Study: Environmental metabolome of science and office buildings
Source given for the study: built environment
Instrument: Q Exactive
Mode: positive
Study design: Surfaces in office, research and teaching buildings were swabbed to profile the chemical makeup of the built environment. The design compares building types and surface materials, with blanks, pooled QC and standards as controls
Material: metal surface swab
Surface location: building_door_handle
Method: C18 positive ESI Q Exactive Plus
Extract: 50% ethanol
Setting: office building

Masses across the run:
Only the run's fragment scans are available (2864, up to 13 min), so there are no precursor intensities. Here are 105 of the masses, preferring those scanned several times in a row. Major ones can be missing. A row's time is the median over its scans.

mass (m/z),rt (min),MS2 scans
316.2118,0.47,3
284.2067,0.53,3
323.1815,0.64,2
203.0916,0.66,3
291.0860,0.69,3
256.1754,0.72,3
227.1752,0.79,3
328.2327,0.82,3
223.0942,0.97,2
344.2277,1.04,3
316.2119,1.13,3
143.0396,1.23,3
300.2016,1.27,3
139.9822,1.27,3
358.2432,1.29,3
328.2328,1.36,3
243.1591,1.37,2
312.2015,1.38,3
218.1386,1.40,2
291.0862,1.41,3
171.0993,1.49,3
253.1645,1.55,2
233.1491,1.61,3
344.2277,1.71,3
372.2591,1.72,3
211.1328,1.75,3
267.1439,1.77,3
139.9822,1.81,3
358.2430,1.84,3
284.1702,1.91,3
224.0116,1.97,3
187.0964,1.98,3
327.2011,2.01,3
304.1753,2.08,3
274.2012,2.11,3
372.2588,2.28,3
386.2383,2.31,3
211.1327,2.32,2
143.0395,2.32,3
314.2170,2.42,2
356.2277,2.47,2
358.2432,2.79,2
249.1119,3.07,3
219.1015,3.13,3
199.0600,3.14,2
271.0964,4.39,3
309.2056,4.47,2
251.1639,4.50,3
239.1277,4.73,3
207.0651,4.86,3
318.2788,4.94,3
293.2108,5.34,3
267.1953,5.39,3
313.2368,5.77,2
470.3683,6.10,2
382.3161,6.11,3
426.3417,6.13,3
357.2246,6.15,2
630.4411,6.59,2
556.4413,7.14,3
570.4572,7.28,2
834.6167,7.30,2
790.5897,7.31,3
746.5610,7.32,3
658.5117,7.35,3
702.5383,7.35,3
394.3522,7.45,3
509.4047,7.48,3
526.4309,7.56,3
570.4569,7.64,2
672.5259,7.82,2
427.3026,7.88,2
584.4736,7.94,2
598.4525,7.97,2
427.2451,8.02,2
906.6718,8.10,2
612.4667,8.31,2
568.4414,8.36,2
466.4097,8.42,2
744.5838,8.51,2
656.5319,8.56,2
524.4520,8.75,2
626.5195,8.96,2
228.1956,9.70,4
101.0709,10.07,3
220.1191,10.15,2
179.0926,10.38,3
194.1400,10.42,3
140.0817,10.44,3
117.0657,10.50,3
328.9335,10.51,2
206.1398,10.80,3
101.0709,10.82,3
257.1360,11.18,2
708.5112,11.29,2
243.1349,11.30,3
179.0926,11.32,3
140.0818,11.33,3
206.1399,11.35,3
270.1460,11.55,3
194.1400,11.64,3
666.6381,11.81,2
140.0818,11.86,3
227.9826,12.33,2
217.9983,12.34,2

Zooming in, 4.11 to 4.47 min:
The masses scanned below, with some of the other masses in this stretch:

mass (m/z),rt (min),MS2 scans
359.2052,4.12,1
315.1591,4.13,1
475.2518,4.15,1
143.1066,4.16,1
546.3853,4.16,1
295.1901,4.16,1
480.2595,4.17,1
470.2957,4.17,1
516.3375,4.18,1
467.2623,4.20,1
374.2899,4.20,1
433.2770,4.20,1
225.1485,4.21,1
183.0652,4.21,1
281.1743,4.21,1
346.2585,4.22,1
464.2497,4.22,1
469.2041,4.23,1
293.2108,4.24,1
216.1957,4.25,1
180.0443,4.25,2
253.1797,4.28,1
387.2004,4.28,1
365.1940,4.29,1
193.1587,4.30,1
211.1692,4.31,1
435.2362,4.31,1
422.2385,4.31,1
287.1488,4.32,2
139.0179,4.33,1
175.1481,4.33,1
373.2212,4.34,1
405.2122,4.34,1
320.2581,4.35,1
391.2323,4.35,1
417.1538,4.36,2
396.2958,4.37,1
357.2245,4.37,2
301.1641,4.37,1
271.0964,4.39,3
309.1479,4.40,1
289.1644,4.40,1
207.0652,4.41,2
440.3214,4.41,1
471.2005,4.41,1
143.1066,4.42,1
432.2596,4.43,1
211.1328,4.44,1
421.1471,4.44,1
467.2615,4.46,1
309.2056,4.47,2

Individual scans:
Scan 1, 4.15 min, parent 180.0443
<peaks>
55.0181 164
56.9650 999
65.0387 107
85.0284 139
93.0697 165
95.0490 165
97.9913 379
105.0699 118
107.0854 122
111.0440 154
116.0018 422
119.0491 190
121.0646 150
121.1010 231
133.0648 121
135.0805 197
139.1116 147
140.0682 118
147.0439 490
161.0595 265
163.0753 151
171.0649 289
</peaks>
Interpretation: By mass alone: 105.0699 C8H9+, 85.0284 C4H5O2+, 55.0181 C3H3O+.

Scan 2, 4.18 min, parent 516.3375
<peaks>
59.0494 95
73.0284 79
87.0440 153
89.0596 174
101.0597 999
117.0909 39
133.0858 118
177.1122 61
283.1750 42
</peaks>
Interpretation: Ion formula probably C23H50NO11+. Confidence 0.51.
Peak assignments:
- 59.0494 = C3H7O+
- 73.0284 = C3H5O2+
- 87.0440 = C4H7O2+
- 89.0596 = C4H9O2+
- 101.0597 = C5H9O2+
- 133.0858 = C6H13O3+
- 177.1122 = C8H17O4+
- 283.1750 = C12H27O7+

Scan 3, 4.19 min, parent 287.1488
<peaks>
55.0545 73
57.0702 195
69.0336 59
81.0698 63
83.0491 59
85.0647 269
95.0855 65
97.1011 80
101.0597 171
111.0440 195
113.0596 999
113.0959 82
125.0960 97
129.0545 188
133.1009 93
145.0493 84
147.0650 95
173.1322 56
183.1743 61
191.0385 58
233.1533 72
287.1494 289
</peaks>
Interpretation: Ion formula probably C14H23O6+. Confidence 0.76.
Peak assignments:
- 55.0545 = C4H7+
- 57.0702 = C4H9+
- 69.0336 = C4H5O+
- 81.0698 = C6H9+
- 83.0491 = C5H7O+
- 85.0647 = C5H9O+
- 95.0855 = C7H11+
- 97.1011 = C7H13+
- 101.0597 = C5H9O2+
- 111.0440 = C6H7O2+
- 113.0596 = C6H9O2+
- 113.0959 = C7H13O+
- 125.0960 = C8H13O+
- 129.0545 = C6H9O3+
- 133.1009 = C10H13+
- 145.0493 = C6H9O4+
- 147.0650 = C6H11O4+
- 173.1322 = C13H17+
- 287.1494 = precursor

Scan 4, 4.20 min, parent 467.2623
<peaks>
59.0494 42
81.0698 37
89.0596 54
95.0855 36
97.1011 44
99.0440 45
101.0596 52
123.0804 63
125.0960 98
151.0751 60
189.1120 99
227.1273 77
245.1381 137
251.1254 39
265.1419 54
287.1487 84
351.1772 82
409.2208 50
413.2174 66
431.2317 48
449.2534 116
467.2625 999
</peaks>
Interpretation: Ion formula probably C23H40NaO8+. A better scan would help confirm this. Confidence 0.73.
Peak assignments:
- 59.0494 = C3H7O+
- 81.0698 = C6H9+
- 89.0596 = C4H9O2+
- 95.0855 = C7H11+
- 97.1011 = C7H13+
- 99.0440 = C5H7O2+
- 101.0596 = C5H9O2+
- 123.0804 = C8H11O+
- 125.0960 = C8H13O+
- 151.0751 = C9H11O2+
- 189.1120 = C9H17O4+
- 227.1273 = C12H19O4+
- 245.1381 = C12H21O5+
- 251.1254 = C12H20NaO4+
- 287.1487 = C14H23O6+
- 351.1772 = C17H28NaO6+
- 467.2625 = precursor

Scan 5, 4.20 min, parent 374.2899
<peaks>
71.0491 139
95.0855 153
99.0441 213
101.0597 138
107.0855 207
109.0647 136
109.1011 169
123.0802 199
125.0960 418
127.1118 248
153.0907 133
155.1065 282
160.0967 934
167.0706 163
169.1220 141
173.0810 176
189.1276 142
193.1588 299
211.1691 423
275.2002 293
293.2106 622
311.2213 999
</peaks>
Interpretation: Ion formula C20H40NO5+; adduct and structure open. A better scan would help confirm this. Confidence 0.91.
Peak assignments:
- 71.0491 = C4H7O+
- 95.0855 = C7H11+
- 99.0441 = C5H7O2+
- 101.0597 = C5H9O2+
- 107.0855 = C8H11+
- 109.0647 = C7H9O+
- 109.1011 = C8H13+
- 123.0802 = C8H11O+
- 125.0960 = C8H13O+
- 127.1118 = C8H15O+
- 153.0907 = C9H13O2+
- 155.1065 = C9H15O2+
- 160.0967 = C7H14NO3+
- 167.0706 = C9H11O3+
- 169.1220 = C10H17O2+
- 173.0810 = C8H13O4+
- 189.1276 = C13H17O+
- 193.1588 = C13H21O+
- 211.1691 = C13H23O2+
- 275.2002 = C18H27O2+
- 293.2106 = C18H29O3+
- 311.2213 = C18H31O4+

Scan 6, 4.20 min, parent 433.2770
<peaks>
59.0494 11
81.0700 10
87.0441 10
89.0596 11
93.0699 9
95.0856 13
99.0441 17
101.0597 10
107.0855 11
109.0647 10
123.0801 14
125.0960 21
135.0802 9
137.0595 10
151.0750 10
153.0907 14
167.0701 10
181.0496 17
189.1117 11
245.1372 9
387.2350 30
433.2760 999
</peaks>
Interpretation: Losses from the precursor: C2H6O to 387.2350. By mass alone: 135.0802 C9H11O+, 125.0960 C8H13O+, 123.0801 C8H11O+, 109.0647 C7H9O+, 107.0855 C8H11+, 101.0597 C5H9O2+, 99.0441 C5H7O2+, 95.0856 C7H11+, 93.0699 C7H9+, 89.0596 C4H9O2+, 87.0441 C4H7O2+, 81.0700 C6H9+, 59.0494 C3H7O+. Candidate ion formulas, none certain: C20H42NaO8+ 0.12.

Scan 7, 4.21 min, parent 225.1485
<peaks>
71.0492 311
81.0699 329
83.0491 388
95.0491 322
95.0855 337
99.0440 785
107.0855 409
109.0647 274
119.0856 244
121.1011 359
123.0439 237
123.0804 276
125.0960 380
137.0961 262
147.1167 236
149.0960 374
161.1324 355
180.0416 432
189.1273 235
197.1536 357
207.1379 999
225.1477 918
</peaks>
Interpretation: Ion C13H21O3+, likely [M+H]+ of C13H20O3; structure open. Confidence 0.86.
Peak assignments:
- 71.0492 = C4H7O+
- 81.0699 = C6H9+
- 83.0491 = C5H7O+
- 95.0491 = C6H7O+
- 95.0855 = C7H11+
- 99.0440 = C5H7O2+
- 107.0855 = C8H11+
- 109.0647 = C7H9O+
- 119.0856 = C9H11+
- 121.1011 = C9H13+
- 123.0439 = C7H7O2+
- 123.0804 = C8H11O+
- 125.0960 = C8H13O+
- 137.0961 = C9H13O+ loss of C4H8O2
- 147.1167 = C11H15+ loss of C2H6O3
- 149.0960 = C10H13O+ loss of C3H8O2
- 161.1324 = C12H17+ loss of CH2O2 + H2O
- 189.1273 = C13H17O+ loss of 2 H2O
- 197.1536 = C12H21O2+ loss of CO
- 207.1379 = C13H19O2+ loss of H2O
- 225.1477 = precursor

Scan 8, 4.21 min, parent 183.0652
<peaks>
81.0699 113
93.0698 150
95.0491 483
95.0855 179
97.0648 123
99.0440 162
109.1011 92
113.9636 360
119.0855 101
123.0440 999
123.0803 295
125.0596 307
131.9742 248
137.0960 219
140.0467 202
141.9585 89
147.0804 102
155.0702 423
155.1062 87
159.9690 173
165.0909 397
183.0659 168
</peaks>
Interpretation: [M+H]+ of C9H10O4; a weak lead is Syringaldehyde, COc1cc(C=O)cc(OC)c1O or something close to it. Confidence 0.55.
Peak assignments:
- 81.0699 = C6H9+
- 93.0698 = C7H9+ loss of C2H2O4
- 95.0491 = C6H7O+ loss of C3H4O3
- 95.0855 = C7H11+ loss of C2O4
- 97.0648 = C6H9O+ loss of C3H2O3
- 99.0440 = C5H7O2+ loss of C4H4O2
- 123.0440 = C7H7O2+ loss of C2H4O2
- 125.0596 = C7H9O2+ loss of C2H2O2
- 140.0467 = C7H8O3+•
- 155.0702 = C8H11O3+ loss of CO
- 183.0659 = precursor
Chance of each structure for C9H10O4 [M+H]+:
- Syringaldehyde, COc1cc(C=O)cc(OC)c1O, p=0.34
- 4-Hydroxy-2,6-dimethoxybenzaldehyde, COc1cc(O)cc(OC)c1C=O, p=0.03
- other, p=0.63

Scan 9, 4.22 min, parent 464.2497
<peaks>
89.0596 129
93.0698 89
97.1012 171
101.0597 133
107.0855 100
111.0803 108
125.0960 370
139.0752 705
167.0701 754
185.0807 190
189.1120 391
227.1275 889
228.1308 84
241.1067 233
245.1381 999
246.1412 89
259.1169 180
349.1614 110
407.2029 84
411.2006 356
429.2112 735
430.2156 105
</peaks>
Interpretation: Ion formula probably C21H38NO10+.
Peak assignments:
- 89.0596 = C4H9O2+
- 93.0698 = C7H9+
- 97.1012 = C7H13+
- 101.0597 = C5H9O2+
- 107.0855 = C8H11+
- 111.0803 = C7H11O+
- 125.0960 = C8H13O+
- 139.0752 = C8H11O2+
- 167.0701 = C9H11O3+
- 185.0807 = C9H13O4+
- 189.1120 = C9H17O4+
- 227.1275 = C12H19O4+
- 241.1067 = C12H17O5+
- 245.1381 = C12H21O5+
- 259.1169 = C12H19O6+
- 411.2006 = C21H31O8+ loss of 2 H2O + NH3
- 429.2112 = C21H33O9+ loss of H2O + NH3

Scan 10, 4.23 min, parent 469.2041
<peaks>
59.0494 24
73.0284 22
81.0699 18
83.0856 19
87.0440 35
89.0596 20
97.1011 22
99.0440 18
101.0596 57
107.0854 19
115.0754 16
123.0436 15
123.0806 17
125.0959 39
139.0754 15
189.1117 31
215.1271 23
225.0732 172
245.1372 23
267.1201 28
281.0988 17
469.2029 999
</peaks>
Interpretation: Ion formula probably C21H34NaO10+.
Peak assignments:
- 59.0494 = C3H7O+
- 73.0284 = C3H5O2+
- 81.0699 = C6H9+
- 83.0856 = C6H11+
- 87.0440 = C4H7O2+
- 89.0596 = C4H9O2+
- 97.1011 = C7H13+
- 99.0440 = C5H7O2+
- 101.0596 = C5H9O2+
- 107.0854 = C8H11+
- 115.0754 = C6H11O2+
- 123.0436 = C7H7O2+
- 123.0806 = C8H11O+
- 125.0959 = C8H13O+
- 139.0754 = C8H11O2+
- 189.1117 = C9H17O4+
- 215.1271 = C11H19O4+
- 225.0732 = C9H14NaO5+
- 267.1201 = C12H20NaO5+
- 281.0988 = C12H18NaO6+
- 469.2029 = precursor

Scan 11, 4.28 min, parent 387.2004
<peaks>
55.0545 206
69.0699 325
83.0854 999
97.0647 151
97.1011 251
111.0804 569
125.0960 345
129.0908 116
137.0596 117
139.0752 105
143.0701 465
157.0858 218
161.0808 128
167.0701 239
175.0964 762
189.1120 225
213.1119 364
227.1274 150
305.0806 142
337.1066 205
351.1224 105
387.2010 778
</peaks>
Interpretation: Ion formula probably C19H31O8+. Confidence 0.88.
Peak assignments:
- 55.0545 = C4H7+
- 69.0699 = C5H9+
- 83.0854 = C6H11+
- 97.0647 = C6H9O+
- 97.1011 = C7H13+
- 111.0804 = C7H11O+
- 125.0960 = C8H13O+
- 129.0908 = C7H13O2+
- 137.0596 = C8H9O2+
- 139.0752 = C8H11O2+
- 143.0701 = C7H11O3+
- 157.0858 = C8H13O3+
- 161.0808 = C7H13O4+
- 167.0701 = C9H11O3+
- 175.0964 = C8H15O4+
- 189.1120 = C9H17O4+
- 213.1119 = C11H17O4+
- 227.1274 = C12H19O4+
- 387.2010 = precursor

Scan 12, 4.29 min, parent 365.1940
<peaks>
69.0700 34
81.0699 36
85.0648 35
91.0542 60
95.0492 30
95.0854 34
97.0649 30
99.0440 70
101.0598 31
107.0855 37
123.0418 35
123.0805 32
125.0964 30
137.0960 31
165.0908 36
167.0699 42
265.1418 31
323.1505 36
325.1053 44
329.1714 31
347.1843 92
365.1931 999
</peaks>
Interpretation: Ion formula probably C18H30NaO6+. A better scan would help confirm this. Confidence 0.71.
Peak assignments:
- 69.0700 = C5H9+
- 81.0699 = C6H9+
- 85.0648 = C5H9O+
- 91.0542 = C7H7+
- 95.0492 = C6H7O+
- 95.0854 = C7H11+
- 97.0649 = C6H9O+
- 99.0440 = C5H7O2+
- 101.0598 = C5H9O2+
- 107.0855 = C8H11+
- 123.0418 = C5H8NaO2+
- 123.0805 = C8H11O+
- 125.0964 = C8H13O+
- 137.0960 = C9H13O+
- 165.0908 = C10H13O2+
- 167.0699 = C9H11O3+
- 265.1418 = C13H22NaO4+
- 365.1931 = precursor

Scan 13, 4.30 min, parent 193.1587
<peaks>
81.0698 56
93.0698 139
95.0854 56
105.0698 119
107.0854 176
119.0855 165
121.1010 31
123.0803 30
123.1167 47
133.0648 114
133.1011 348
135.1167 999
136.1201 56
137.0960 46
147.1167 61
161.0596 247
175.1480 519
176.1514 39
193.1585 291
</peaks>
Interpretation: Ion C13H21O+, likely [M+H]+ of C13H20O; structure open. Confidence 0.80.
Peak assignments:
- 81.0698 = C6H9+
- 93.0698 = C7H9+
- 95.0854 = C7H11+ loss of C6H10O
- 105.0698 = C8H9+ loss of C5H12O
- 107.0854 = C8H11+ loss of C5H10O
- 119.0855 = C9H11+ loss of C4H10O
- 123.1167 = C9H15+ loss of C4H6O
- 133.1011 = C10H13+ loss of C3H8O
- 135.1167 = C10H15+ loss of C3H6O
- 137.0960 = C9H13O+ loss of C4H8
- 147.1167 = C11H15+ loss of C2H6O
- 175.1480 = C13H19+ loss of H2O
- 193.1585 = precursor
Chance of each structure for C13H20O [M+H]+:
- Ionone, CC(=O)C=CC1C(C)=CCCC1(C)C, p=0.05
- 1-(3-methyl-6-prop-1-en-2-ylcyclohex-2-en-1-yl)propan-2-one, C=C(C)C1CCC(C)=CC1CC(C)=O, p=0.05
- pseudoionone, CC(=O)C=CC=C(C)CCC=C(C)C, p=0.04
- other, p=0.86

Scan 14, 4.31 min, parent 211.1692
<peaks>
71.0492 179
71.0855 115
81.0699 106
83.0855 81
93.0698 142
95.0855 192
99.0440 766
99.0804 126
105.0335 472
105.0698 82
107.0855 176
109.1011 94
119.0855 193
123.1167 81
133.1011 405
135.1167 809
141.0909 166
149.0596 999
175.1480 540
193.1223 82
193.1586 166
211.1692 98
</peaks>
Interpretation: Ion C13H23O2+, likely [M+H]+ of C13H22O2; structure open. Confidence 0.99.
Peak assignments:
- 71.0492 = C4H7O+
- 71.0855 = C5H11+
- 81.0699 = C6H9+
- 83.0855 = C6H11+
- 93.0698 = C7H9+
- 95.0855 = C7H11+
- 99.0440 = C5H7O2+
- 99.0804 = C6H11O+
- 105.0698 = C8H9+
- 107.0855 = C8H11+
- 109.1011 = C8H13+
- 123.1167 = C9H15+ loss of C4H8O2
- 133.1011 = C10H13+
- 135.1167 = C10H15+ loss of C3H8O2
- 141.0909 = C8H13O2+ loss of C5H10
- 175.1480 = C13H19+ loss of 2 H2O
- 193.1586 = C13H21O+ loss of H2O
- 211.1692 = precursor

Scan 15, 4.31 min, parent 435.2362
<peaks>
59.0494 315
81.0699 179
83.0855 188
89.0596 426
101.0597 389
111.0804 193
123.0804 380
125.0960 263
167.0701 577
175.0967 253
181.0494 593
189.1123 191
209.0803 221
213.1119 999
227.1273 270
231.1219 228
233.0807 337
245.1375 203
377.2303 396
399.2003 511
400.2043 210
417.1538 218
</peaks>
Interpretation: Candidate ion formulas, none certain: C24H35O7+ 0.54. Top candidate: [M+H]+ of C24H34O7. If C24H35O7+: assigned ions: 245.1375 C12H21O5+, 233.0807 C13H13O4+, 231.1219 C11H19O5+, 227.1273 C12H19O4+, 213.1119 C11H17O4+, 209.0803 C11H13O4+, 189.1123 C9H17O4+, 181.0494 C9H9O4+, 175.0967 C8H15O4+, 167.0701 C9H11O3+, 125.0960 C8H13O+, 123.0804 C8H11O+, 111.0804 C7H11O+, 101.0597 C5H9O2+, 83.0855 C6H11+, 81.0699 C6H9+, 59.0494 C3H7O+.

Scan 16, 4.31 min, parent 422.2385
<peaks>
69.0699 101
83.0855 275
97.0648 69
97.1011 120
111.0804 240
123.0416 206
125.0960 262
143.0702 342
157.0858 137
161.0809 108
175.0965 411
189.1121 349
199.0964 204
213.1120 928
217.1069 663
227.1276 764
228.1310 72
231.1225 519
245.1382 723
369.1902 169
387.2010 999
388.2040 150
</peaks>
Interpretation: Ion formula probably C19H36NO9+.
Peak assignments:
- 69.0699 = C5H9+
- 83.0855 = C6H11+
- 97.0648 = C6H9O+
- 97.1011 = C7H13+
- 111.0804 = C7H11O+
- 125.0960 = C8H13O+
- 143.0702 = C7H11O3+
- 157.0858 = C8H13O3+
- 161.0809 = C7H13O4+
- 175.0965 = C8H15O4+
- 189.1121 = C9H17O4+
- 199.0964 = C10H15O4+
- 213.1120 = C11H17O4+
- 217.1069 = C10H17O5+
- 227.1276 = C12H19O4+
- 231.1225 = C11H19O5+
- 245.1382 = C12H21O5+
- 369.1902 = C19H29O7+ loss of 2 H2O + NH3
- 387.2010 = C19H31O8+ loss of H2O + NH3

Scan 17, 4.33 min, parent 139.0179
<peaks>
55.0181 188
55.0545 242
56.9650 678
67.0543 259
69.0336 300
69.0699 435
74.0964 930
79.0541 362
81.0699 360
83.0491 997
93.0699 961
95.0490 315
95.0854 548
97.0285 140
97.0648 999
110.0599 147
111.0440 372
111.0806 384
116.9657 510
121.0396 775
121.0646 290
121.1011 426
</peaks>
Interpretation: Not annotated.

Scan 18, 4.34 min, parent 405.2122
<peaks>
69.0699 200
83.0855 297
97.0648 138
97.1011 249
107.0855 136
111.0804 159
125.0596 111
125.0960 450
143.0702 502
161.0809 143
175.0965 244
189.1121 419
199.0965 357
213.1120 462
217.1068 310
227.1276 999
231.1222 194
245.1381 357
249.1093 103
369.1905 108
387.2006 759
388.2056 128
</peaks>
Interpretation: Ion formula probably C19H33O9+.
Peak assignments:
- 69.0699 = C5H9+
- 83.0855 = C6H11+
- 97.0648 = C6H9O+
- 97.1011 = C7H13+
- 107.0855 = C8H11+
- 111.0804 = C7H11O+
- 125.0596 = C7H9O2+
- 125.0960 = C8H13O+
- 143.0702 = C7H11O3+
- 161.0809 = C7H13O4+
- 175.0965 = C8H15O4+
- 189.1121 = C9H17O4+
- 199.0965 = C10H15O4+
- 213.1120 = C11H17O4+
- 217.1068 = C10H17O5+
- 227.1276 = C12H19O4+
- 231.1222 = C11H19O5+
- 245.1381 = C12H21O5+
- 369.1905 = C19H29O7+ loss of 2 H2O
- 387.2006 = C19H31O8+ loss of H2O

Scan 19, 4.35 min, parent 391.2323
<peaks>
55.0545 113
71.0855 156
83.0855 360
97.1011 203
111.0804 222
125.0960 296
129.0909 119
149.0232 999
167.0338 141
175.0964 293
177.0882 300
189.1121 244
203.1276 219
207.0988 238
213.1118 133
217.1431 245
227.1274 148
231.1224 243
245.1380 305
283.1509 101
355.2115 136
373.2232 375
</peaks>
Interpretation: Ion formula probably C19H35O8+.
Peak assignments:
- 55.0545 = C4H7+
- 71.0855 = C5H11+
- 83.0855 = C6H11+
- 97.1011 = C7H13+
- 111.0804 = C7H11O+
- 125.0960 = C8H13O+
- 129.0909 = C7H13O2+
- 149.0232 = C8H5O3+
- 167.0338 = C8H7O4+
- 175.0964 = C8H15O4+
- 189.1121 = C9H17O4+
- 203.1276 = C10H19O4+
- 213.1118 = C11H17O4+
- 217.1431 = C11H21O4+
- 227.1274 = C12H19O4+
- 231.1224 = C11H19O5+
- 245.1380 = C12H21O5+
- 355.2115 = C19H31O6+ loss of 2 H2O

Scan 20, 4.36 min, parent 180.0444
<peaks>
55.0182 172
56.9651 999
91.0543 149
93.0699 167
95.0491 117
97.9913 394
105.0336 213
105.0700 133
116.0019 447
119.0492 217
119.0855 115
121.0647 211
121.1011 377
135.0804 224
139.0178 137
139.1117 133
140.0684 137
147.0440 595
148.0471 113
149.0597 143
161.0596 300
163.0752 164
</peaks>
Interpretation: By mass alone: 105.0700 C8H9+, 55.0182 C3H3O+.

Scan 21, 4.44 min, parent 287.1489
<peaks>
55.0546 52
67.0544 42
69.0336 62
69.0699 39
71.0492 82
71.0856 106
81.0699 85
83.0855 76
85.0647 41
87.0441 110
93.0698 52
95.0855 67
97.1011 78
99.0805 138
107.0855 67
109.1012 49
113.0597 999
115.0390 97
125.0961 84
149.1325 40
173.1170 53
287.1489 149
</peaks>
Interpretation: Ion formula probably C14H23O6+. Confidence 0.84.
Peak assignments:
- 55.0546 = C4H7+
- 67.0544 = C5H7+
- 69.0336 = C4H5O+
- 71.0492 = C4H7O+
- 71.0856 = C5H11+
- 81.0699 = C6H9+
- 83.0855 = C6H11+
- 85.0647 = C5H9O+
- 87.0441 = C4H7O2+
- 93.0698 = C7H9+
- 95.0855 = C7H11+
- 97.1011 = C7H13+
- 99.0805 = C6H11O+
- 107.0855 = C8H11+
- 109.1012 = C8H13+
- 113.0597 = C6H9O2+
- 115.0390 = C5H7O3+
- 125.0961 = C8H13O+
- 173.1170 = C9H17O3+
- 287.1489 = precursor

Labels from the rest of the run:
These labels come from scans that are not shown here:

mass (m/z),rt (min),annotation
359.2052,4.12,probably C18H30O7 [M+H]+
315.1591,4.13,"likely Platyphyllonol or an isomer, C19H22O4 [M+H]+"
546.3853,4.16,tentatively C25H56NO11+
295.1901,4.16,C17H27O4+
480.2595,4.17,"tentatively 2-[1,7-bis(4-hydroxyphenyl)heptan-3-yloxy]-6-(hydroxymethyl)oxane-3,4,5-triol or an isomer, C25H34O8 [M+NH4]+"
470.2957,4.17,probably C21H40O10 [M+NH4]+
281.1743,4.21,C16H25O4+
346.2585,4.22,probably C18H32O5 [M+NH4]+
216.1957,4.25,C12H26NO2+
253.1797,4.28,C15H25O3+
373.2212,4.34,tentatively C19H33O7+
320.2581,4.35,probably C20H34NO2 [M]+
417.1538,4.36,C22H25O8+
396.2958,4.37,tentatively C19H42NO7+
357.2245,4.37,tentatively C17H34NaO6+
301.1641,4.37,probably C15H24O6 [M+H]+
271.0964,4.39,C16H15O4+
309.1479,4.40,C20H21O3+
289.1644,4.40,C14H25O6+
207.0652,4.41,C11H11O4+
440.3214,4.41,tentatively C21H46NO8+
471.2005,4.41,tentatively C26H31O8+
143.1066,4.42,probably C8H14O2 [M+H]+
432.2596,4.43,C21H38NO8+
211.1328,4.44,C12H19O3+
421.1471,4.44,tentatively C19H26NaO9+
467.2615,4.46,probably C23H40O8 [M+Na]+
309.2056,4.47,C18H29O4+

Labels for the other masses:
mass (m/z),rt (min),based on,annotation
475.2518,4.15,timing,probably [M+Na]+ of the molecule that gives 470.2957 (C21H40O10)
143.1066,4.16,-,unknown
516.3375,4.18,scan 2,tentatively C23H50NO11+
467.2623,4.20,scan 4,tentatively C23H40NaO8+
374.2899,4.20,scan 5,probably C20H40NO5+
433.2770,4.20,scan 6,unknown
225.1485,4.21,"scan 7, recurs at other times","probably C13H20O3 [M+H]+ (perhaps background, or a peak's tail)"
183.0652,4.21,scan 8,"tentatively Syringaldehyde or an isomer, C9H10O4 [M+H]+"
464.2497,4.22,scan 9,tentatively C21H38NO10+
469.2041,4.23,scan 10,tentatively C21H34NaO10+
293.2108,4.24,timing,probably [M+H-2H2O]+ of the molecule that gives 346.2585 (C18H32O5)
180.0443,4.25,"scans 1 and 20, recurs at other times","unknown (perhaps background, or a peak's tail)"
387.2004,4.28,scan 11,tentatively C19H31O8+
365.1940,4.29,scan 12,tentatively C18H30NaO6+
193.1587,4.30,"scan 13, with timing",probably [M+H-H2O]+ of the molecule that gives 211.1692 (C13H22O2)
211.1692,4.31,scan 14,probably C13H22O2 [M+H]+
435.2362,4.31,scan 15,unknown
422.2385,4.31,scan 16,tentatively C19H36NO9+
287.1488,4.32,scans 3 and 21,tentatively C14H23O6+
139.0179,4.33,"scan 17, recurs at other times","unknown (perhaps background, or a peak's tail)"
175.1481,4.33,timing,probably [M+H-2H2O]+ of the molecule that gives 211.1692 (C13H22O2)
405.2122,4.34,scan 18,tentatively C19H33O9+
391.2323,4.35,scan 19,tentatively C19H35O8+

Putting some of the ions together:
- At 4.17 min, 2 masses probably come from one molecule, C21H40O10: 470.2957 [M+NH4]+ and 475.2518 [M+Na]+.
- At 4.22 min, 2 masses probably come from one molecule, C18H32O5: 346.2585 [M+NH4]+ and 293.2108 [M+H-2H2O]+.
- At 4.31 min, 3 masses probably come from one molecule, C13H22O2: 211.1692 [M+H]+, 193.1587 [M+H-H2O]+ and 175.1481 [M+H-2H2O]+.